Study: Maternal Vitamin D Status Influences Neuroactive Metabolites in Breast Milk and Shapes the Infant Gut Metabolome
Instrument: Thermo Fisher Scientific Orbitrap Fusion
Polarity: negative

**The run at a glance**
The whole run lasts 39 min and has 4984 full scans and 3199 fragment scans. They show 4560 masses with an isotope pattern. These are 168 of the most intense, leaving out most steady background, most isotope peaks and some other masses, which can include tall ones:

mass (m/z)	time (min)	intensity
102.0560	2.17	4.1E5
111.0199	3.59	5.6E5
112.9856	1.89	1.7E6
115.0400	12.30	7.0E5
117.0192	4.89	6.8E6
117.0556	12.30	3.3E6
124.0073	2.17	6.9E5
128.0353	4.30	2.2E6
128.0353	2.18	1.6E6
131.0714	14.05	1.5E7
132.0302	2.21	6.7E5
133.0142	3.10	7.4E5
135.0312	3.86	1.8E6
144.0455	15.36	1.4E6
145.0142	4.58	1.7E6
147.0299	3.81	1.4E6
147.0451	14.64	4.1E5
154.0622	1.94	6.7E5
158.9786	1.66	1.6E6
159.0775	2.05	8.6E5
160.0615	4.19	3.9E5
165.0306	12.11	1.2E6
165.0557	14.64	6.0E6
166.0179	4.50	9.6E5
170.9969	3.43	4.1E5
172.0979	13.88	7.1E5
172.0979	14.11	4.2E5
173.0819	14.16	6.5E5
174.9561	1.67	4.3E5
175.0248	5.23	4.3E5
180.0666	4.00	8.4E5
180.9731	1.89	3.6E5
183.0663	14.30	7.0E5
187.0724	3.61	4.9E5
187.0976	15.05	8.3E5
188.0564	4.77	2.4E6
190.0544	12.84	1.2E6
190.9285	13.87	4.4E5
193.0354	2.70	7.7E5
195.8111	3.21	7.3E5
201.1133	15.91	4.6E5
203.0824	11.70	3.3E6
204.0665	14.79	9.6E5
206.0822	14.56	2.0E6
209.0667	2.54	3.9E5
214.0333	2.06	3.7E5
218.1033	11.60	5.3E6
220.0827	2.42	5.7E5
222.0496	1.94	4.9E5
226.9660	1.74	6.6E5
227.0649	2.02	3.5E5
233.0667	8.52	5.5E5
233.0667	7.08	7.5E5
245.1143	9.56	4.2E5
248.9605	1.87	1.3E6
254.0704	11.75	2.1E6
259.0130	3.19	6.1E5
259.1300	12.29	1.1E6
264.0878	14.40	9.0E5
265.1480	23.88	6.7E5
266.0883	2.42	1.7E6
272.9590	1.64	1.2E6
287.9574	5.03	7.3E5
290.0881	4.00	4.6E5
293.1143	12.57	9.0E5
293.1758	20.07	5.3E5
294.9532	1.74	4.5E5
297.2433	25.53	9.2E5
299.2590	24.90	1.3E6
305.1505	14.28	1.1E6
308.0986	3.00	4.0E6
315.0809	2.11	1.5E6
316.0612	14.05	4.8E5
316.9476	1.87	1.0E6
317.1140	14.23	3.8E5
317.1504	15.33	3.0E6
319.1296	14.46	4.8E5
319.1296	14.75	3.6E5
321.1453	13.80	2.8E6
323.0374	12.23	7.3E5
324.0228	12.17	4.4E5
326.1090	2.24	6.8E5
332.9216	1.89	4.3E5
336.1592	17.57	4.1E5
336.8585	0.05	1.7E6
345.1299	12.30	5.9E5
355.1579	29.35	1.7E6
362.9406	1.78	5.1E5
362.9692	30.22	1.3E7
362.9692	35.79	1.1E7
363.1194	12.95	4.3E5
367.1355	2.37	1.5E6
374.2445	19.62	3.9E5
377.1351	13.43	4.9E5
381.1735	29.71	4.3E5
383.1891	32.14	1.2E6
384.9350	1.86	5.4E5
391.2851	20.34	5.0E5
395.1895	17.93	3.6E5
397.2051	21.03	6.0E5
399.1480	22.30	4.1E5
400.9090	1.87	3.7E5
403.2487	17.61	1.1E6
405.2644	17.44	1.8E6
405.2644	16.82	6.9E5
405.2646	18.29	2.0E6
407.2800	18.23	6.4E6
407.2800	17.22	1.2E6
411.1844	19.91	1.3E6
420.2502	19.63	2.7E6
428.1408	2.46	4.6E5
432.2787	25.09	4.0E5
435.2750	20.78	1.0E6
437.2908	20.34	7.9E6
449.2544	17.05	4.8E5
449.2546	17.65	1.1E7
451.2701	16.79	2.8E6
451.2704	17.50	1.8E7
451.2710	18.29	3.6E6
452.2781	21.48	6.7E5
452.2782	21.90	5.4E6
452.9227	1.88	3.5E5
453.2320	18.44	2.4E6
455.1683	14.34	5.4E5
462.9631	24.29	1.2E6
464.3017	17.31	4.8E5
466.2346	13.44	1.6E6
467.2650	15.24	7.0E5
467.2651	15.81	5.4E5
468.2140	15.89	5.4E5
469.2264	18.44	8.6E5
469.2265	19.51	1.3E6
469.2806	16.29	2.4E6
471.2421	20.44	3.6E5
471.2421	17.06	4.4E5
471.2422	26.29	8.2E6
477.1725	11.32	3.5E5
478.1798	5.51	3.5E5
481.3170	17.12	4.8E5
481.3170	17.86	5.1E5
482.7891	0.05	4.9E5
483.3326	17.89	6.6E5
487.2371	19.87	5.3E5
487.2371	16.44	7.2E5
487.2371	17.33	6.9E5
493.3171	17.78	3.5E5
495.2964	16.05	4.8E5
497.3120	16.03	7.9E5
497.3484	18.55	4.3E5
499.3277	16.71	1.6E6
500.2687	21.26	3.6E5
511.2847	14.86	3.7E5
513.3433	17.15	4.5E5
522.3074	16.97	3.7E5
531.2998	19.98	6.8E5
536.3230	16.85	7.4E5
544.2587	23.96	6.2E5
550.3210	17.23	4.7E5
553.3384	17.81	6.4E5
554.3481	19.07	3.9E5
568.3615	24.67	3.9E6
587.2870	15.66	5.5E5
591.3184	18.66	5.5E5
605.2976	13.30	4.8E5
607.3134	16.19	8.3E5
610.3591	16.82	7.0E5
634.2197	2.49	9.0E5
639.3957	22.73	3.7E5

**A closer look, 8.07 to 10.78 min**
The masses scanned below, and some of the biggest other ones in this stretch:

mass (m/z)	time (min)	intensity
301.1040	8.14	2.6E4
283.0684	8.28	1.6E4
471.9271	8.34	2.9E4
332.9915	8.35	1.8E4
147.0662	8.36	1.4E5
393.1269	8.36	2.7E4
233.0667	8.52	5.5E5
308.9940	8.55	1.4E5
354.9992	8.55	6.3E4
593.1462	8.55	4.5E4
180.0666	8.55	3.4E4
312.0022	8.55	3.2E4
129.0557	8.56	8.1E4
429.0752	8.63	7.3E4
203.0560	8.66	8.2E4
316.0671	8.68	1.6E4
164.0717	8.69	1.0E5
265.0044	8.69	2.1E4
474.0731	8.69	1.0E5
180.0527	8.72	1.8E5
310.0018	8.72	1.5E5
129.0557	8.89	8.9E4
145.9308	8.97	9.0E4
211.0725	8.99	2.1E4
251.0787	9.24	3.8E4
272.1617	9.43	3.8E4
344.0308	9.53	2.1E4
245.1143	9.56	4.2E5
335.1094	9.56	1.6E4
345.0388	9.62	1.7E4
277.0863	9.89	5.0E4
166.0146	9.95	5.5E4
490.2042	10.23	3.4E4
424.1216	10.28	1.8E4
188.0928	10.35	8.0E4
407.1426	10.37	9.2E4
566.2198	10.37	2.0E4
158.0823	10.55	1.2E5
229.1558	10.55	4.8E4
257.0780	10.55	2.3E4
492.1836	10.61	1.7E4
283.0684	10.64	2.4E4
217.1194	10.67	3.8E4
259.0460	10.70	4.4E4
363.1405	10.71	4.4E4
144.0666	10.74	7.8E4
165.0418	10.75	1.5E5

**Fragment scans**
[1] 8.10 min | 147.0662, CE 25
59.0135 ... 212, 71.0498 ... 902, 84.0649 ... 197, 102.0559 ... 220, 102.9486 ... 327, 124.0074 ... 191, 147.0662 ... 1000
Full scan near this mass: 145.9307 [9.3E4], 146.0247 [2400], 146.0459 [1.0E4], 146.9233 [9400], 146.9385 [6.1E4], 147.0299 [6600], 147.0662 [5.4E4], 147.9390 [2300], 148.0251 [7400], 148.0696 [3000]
Likely formula C6H12O4 ([M-H]-, ion C6H11O4-).
Assigned peaks:
- m/z 147.0662 precursor
- m/z 71.0498 C4H7O-
- m/z 59.0135 C2H3O2-
Possible structures for C6H12O4 [M-H]- (probability):
- Pantoic acid, CC(C)(CO)C(O)C(=O)O, p=0.44
- none of these, p=0.56

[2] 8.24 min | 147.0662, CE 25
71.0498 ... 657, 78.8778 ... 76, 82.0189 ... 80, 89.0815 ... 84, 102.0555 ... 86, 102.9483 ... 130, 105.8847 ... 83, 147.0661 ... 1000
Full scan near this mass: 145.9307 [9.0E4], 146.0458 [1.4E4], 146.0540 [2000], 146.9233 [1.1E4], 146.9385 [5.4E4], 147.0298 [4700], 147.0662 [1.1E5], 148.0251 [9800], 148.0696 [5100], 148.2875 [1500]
Likely formula C6H12O4 ([M-H]-, ion C6H11O4-).
Assigned peaks:
- m/z 147.0661 precursor
- m/z 71.0498 C4H7O-
Possible structures for C6H12O4 [M-H]- (probability):
- Pantoic acid, CC(C)(CO)C(O)C(=O)O, p=0.44
- 2,3-Dihydroxy-3-methylpentanoic acid, CCC(C)(O)C(O)C(=O)O, p=0.09
- none of these, p=0.47

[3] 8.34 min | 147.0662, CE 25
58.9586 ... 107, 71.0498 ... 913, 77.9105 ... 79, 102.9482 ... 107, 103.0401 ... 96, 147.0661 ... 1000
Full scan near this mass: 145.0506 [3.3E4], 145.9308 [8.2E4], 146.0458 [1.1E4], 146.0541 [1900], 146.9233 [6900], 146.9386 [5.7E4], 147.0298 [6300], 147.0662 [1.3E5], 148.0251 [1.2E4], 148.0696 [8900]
Likely formula C6H12O4 ([M-H]-, ion C6H11O4-).
Assigned peaks:
- m/z 147.0661 precursor
- m/z 103.0401 C4H7O3-
- m/z 71.0498 C4H7O-
Possible structures for C6H12O4 [M-H]- (probability):
- Pantoic acid, CC(C)(CO)C(O)C(=O)O, p=0.34
- 2,3-Dihydroxy-3-methylpentanoic acid, CCC(C)(O)C(O)C(=O)O, p=0.14
- none of these, p=0.52

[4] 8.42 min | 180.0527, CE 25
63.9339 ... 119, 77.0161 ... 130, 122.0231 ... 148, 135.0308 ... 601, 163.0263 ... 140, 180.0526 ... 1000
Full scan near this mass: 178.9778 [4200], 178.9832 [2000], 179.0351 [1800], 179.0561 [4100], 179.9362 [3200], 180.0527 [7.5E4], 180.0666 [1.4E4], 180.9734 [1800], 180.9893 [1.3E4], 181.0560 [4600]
Likely formula C6H7N5O2 ([M-H]-, ion C6H6N5O2-).
Assigned peaks:
- m/z 180.0526 precursor
- m/z 135.0308 C5H3N4O-
- m/z 122.0231 C4H2N4O-•
Possible structures for C6H7N5O2 [M-H]- (probability):
- 2-imino-7-methyl-3H-purine-6,8-diol, Cn1c(=O)[nH]c2[nH]c(N)nc(=O)c21, p=0.08
- 2-amino-3-methyl-7,9-dihydropurine-6,8-dione, Cn1c(N)nc(=O)c2[nH]c(=O)[nH]c21, p=0.03
- none of these, p=0.89

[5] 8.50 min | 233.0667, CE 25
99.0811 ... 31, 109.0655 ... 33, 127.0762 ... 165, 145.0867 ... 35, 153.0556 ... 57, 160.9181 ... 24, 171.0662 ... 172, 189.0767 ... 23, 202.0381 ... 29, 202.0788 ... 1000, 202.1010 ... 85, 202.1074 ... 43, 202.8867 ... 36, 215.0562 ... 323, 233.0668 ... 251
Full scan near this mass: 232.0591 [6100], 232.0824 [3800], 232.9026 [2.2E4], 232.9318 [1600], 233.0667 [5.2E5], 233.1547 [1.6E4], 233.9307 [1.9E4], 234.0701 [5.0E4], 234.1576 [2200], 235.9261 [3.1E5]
Likely formula C9H14O7 ([M-H]-, ion C9H13O7-). Much of the strong signal is not assigned to this ion.

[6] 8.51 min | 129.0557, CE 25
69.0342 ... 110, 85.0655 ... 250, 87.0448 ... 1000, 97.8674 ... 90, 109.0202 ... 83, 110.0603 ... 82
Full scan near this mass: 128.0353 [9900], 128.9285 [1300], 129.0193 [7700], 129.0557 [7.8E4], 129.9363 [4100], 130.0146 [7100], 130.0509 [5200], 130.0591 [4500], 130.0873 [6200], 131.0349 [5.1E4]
Composition C6H9O3-; not identified further.
Assigned peaks:
- m/z 87.0448 C4H7O2-
- m/z 85.0655 C5H9O-
- m/z 69.0342 C4H5O-

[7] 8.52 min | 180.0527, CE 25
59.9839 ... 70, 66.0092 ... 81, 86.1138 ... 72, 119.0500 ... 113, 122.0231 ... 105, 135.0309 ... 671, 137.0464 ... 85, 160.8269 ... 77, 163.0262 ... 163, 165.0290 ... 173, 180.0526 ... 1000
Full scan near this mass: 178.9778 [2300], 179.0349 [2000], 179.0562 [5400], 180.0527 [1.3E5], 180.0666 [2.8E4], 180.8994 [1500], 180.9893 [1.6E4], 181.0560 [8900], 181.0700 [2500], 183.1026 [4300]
Likely formula C6H7N5O2 ([M-H]-, ion C6H6N5O2-). Class: Imidazopyrimidines.
Assigned peaks:
- m/z 180.0526 precursor
- m/z 165.0290 C5H3N5O2-•
- m/z 137.0464 C5H5N4O-
- m/z 135.0309 C5H3N4O-
- m/z 122.0231 C4H2N4O-•
Possible structures for C6H7N5O2 [M-H]- (probability):
- 2-imino-7-methyl-3H-purine-6,8-diol, Cn1c(=O)[nH]c2[nH]c(N)nc(=O)c21, p=0.11
- 2-amino-9-methyl-1,7-dihydropurine-6,8-dione, Cn1c(=O)[nH]c2c(=O)[nH]c(N)nc21, p=0.11
- 2-amino-3-methyl-7,9-dihydropurine-6,8-dione, Cn1c(N)nc(=O)c2[nH]c(=O)[nH]c21, p=0.08
- Cn1c(=O)[nH]c2c(N)[nH]c(=O)nc21, p=0.08
- 2-amino-4a,5,7,8-tetrahydropteridine-4,6-dione, NC1=NC(=O)C2NC(=O)CNC2=N1, p=0.04
- none of these, p=0.58

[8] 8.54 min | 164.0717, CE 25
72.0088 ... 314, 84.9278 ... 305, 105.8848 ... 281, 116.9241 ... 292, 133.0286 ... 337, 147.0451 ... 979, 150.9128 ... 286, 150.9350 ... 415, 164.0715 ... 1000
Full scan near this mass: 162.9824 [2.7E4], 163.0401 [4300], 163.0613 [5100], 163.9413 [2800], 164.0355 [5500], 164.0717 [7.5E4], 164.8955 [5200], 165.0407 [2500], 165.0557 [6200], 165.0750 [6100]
[M-H]- of C9H11NO2; best candidate, uncertain: Phenylalanine, NC(Cc1ccccc1)C(=O)O.
Assigned peaks:
- m/z 164.0715 precursor
- m/z 147.0451 C9H7O2-
- m/z 133.0286 C8H5O2-
- m/z 72.0088 C2H2NO2-
Possible structures for C9H11NO2 [M-H]- (probability):
- Phenylalanine, NC(Cc1ccccc1)C(=O)O, p=0.52
- none of these, p=0.48

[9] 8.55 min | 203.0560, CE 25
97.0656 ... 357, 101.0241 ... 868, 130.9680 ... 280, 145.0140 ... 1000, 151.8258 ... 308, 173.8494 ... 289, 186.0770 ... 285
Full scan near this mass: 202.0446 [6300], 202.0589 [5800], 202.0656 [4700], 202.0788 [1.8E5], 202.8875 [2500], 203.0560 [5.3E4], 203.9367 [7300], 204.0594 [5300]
Composition C8H11O6-; not identified further.
Assigned peaks:
- m/z 145.0140 C5H5O5-
- m/z 101.0241 C4H5O3-
- m/z 97.0656 C6H9O-

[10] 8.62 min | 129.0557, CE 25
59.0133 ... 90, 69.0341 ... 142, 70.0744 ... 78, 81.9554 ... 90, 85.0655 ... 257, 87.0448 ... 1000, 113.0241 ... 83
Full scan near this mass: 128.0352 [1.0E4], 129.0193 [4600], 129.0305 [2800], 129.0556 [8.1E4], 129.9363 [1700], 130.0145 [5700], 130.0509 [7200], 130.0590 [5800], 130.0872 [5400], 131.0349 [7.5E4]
Composition C6H9O3-; not identified further.
Assigned peaks:
- m/z 113.0241 C5H5O3-
- m/z 87.0448 C4H7O2-
- m/z 85.0655 C5H9O-
- m/z 69.0341 C4H5O-
- m/z 59.0133 C2H3O2-

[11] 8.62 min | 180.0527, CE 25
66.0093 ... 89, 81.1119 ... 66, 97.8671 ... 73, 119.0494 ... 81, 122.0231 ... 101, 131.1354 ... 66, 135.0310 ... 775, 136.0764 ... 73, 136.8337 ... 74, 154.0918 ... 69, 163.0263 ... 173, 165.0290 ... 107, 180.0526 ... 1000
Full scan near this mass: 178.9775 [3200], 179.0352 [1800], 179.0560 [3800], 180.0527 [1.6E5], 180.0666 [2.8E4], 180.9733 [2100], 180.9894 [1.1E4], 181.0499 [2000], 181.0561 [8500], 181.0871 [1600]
Likely formula C6H7N5O2 ([M-H]-, ion C6H6N5O2-).
Assigned peaks:
- m/z 180.0526 precursor
- m/z 165.0290 C5H3N5O2-•
- m/z 135.0310 C5H3N4O-
- m/z 122.0231 C4H2N4O-•
Possible structures for C6H7N5O2 [M-H]- (probability):
- 2-imino-7-methyl-3H-purine-6,8-diol, Cn1c(=O)[nH]c2[nH]c(N)nc(=O)c21, p=0.11
- 2-amino-9-methyl-1,7-dihydropurine-6,8-dione, Cn1c(=O)[nH]c2c(=O)[nH]c(N)nc21, p=0.11
- 2-amino-3-methyl-7,9-dihydropurine-6,8-dione, Cn1c(N)nc(=O)c2[nH]c(=O)[nH]c21, p=0.08
- Cn1c(=O)[nH]c2c(N)[nH]c(=O)nc21, p=0.08
- 2-amino-4a,5,7,8-tetrahydropteridine-4,6-dione, NC1=NC(=O)C2NC(=O)CNC2=N1, p=0.04
- none of these, p=0.58

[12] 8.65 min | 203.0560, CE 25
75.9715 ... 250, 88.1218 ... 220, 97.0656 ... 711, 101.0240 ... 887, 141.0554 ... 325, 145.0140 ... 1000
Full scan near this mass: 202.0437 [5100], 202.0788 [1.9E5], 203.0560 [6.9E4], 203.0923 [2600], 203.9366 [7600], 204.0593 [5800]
Composition C8H11O6-; not identified further.
Assigned peaks:
- m/z 145.0140 C5H5O5-
- m/z 141.0554 C7H9O3-
- m/z 101.0240 C4H5O3-
- m/z 97.0656 C6H9O-

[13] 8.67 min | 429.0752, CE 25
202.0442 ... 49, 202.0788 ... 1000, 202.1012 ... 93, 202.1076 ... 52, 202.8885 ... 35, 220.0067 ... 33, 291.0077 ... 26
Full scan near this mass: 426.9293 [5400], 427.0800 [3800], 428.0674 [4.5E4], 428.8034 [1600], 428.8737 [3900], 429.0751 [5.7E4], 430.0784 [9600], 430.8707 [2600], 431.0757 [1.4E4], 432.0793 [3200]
Unassigned.

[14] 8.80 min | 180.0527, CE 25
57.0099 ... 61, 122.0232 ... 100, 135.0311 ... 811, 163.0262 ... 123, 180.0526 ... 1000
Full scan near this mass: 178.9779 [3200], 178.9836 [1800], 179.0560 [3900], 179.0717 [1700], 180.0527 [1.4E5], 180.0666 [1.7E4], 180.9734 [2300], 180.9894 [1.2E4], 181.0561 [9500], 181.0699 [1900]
Likely formula C6H7N5O2 ([M-H]-, ion C6H6N5O2-).
Assigned peaks:
- m/z 180.0526 precursor
- m/z 135.0311 C5H3N4O-
- m/z 122.0232 C4H2N4O-•
Possible structures for C6H7N5O2 [M-H]- (probability):
- 2-imino-7-methyl-3H-purine-6,8-diol, Cn1c(=O)[nH]c2[nH]c(N)nc(=O)c21, p=0.08
- 2-amino-3-methyl-7,9-dihydropurine-6,8-dione, Cn1c(N)nc(=O)c2[nH]c(=O)[nH]c21, p=0.03
- none of these, p=0.89

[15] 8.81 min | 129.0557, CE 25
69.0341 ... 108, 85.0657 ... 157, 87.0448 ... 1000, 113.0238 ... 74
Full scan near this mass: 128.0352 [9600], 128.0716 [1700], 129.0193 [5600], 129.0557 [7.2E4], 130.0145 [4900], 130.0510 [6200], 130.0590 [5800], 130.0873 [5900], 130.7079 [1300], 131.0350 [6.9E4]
Composition C6H9O3-; not identified further.
Assigned peaks:
- m/z 113.0238 C5H5O3-
- m/z 87.0448 C4H7O2-
- m/z 85.0657 C5H9O-
- m/z 69.0341 C4H5O-

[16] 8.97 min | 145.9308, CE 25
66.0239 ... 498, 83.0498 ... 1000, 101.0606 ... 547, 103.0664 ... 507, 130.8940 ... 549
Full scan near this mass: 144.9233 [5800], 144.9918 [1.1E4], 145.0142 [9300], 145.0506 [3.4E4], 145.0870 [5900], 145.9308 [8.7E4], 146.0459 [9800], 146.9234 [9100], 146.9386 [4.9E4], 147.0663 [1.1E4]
Likely inorganic or metal-containing ion. A better scan would help confirm this.

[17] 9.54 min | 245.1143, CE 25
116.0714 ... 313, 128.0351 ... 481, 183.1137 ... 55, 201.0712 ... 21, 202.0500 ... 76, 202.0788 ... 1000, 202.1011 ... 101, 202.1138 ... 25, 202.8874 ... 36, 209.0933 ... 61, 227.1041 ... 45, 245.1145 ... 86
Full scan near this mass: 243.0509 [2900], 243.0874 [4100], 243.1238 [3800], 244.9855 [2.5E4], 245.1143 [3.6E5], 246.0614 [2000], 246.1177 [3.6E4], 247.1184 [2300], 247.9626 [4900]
Composition C10H17N2O5-; not identified further. Much of the strong signal is not assigned to this ion.

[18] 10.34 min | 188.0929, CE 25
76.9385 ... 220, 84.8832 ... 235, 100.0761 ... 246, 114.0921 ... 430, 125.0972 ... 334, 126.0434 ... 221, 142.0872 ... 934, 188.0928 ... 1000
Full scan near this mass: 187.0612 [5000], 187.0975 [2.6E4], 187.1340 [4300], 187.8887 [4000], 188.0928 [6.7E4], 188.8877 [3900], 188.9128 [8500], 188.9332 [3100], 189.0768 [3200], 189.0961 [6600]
Composition C8H14NO4-; not identified further.
Assigned peaks:
- m/z 188.0928 precursor
- m/z 142.0872 C7H12NO2-
- m/z 114.0921 C6H12NO-
- m/z 100.0761 C5H10NO-

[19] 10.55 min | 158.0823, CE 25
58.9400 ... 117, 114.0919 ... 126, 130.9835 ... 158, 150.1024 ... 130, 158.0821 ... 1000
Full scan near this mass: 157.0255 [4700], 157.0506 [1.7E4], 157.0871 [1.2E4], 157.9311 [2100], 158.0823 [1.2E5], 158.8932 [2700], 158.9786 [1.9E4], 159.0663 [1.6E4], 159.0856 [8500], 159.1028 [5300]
Tentative composition C7H12NO3-.

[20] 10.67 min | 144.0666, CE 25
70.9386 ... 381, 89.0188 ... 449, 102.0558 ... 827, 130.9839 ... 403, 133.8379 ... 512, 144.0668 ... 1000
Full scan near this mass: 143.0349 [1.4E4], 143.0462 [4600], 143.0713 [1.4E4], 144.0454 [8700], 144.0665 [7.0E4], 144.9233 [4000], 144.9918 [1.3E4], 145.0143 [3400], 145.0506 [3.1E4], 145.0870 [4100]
Likely formula C6H11NO3 ([M-H]-, ion C6H10NO3-).

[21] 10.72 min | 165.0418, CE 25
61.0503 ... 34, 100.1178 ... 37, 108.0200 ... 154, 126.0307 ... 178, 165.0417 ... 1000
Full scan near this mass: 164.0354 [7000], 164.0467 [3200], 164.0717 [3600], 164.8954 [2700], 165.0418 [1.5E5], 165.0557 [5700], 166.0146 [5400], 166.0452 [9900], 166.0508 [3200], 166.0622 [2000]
[M-H]- of C6H6N4O2; best candidate, uncertain: 1-Methylxanthine, Cn1c(=O)[nH]c2nc[nH]c2c1=O.
Assigned peaks:
- m/z 165.0417 precursor
- m/z 126.0307 C4H4N3O2-
- m/z 108.0200 C4H2N3O-
Possible structures for C6H6N4O2 [M-H]- (probability):
- 1-Methylxanthine, Cn1c(=O)[nH]c2nc[nH]c2c1=O, p=0.60
- 6-methyl-1,4-dihydropyrazolo[4,5-d]pyrimidine-5,7-dione, Cn1c(=O)[nH]c2cn[nH]c2c1=O, p=0.06
- 1-methyl-7,9-dihydropurine-6,8-dione, Cn1cnc2[nH]c(=O)[nH]c2c1=O, p=0.03
- none of these, p=0.31

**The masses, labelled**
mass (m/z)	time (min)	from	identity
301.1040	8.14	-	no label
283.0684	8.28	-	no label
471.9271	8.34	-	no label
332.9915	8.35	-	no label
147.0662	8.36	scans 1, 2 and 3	probably C6H12O4 [M-H]-
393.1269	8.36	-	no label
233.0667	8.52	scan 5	probably C9H14O7 [M-H]- (the spectrum may be mixed)
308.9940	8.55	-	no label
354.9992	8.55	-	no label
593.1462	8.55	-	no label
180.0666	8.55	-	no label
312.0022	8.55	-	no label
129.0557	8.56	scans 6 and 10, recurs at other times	C6H9O3- (perhaps background, or a peak's tail)
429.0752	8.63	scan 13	no label
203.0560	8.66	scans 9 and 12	C8H11O6-
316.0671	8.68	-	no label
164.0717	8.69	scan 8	tentatively Phenylalanine, C9H11NO2 [M-H]-
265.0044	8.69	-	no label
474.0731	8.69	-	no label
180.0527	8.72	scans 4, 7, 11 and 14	probably C6H7N5O2 [M-H]-
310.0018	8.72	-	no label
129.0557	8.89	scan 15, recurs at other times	C6H9O3- (perhaps background, or a peak's tail)
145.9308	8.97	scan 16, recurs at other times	probably an inorganic or metal-containing ion (perhaps background, or a peak's tail)
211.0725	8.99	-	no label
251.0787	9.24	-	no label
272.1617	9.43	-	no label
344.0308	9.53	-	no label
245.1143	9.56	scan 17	probably C10H17N2O5- (the spectrum may be mixed)
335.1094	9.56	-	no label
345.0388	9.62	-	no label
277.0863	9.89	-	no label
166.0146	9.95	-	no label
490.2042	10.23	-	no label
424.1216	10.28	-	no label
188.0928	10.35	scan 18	C8H14NO4-
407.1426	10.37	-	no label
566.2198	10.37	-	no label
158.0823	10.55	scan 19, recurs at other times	tentatively C7H12NO3- (perhaps background, or a peak's tail)
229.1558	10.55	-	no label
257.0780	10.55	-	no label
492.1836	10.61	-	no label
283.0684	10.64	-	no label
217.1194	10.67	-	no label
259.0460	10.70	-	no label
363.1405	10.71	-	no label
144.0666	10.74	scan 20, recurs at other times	probably C6H11NO3 [M-H]- (perhaps background, or a peak's tail)
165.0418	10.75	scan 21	tentatively 1-Methylxanthine, C6H6N4O2 [M-H]-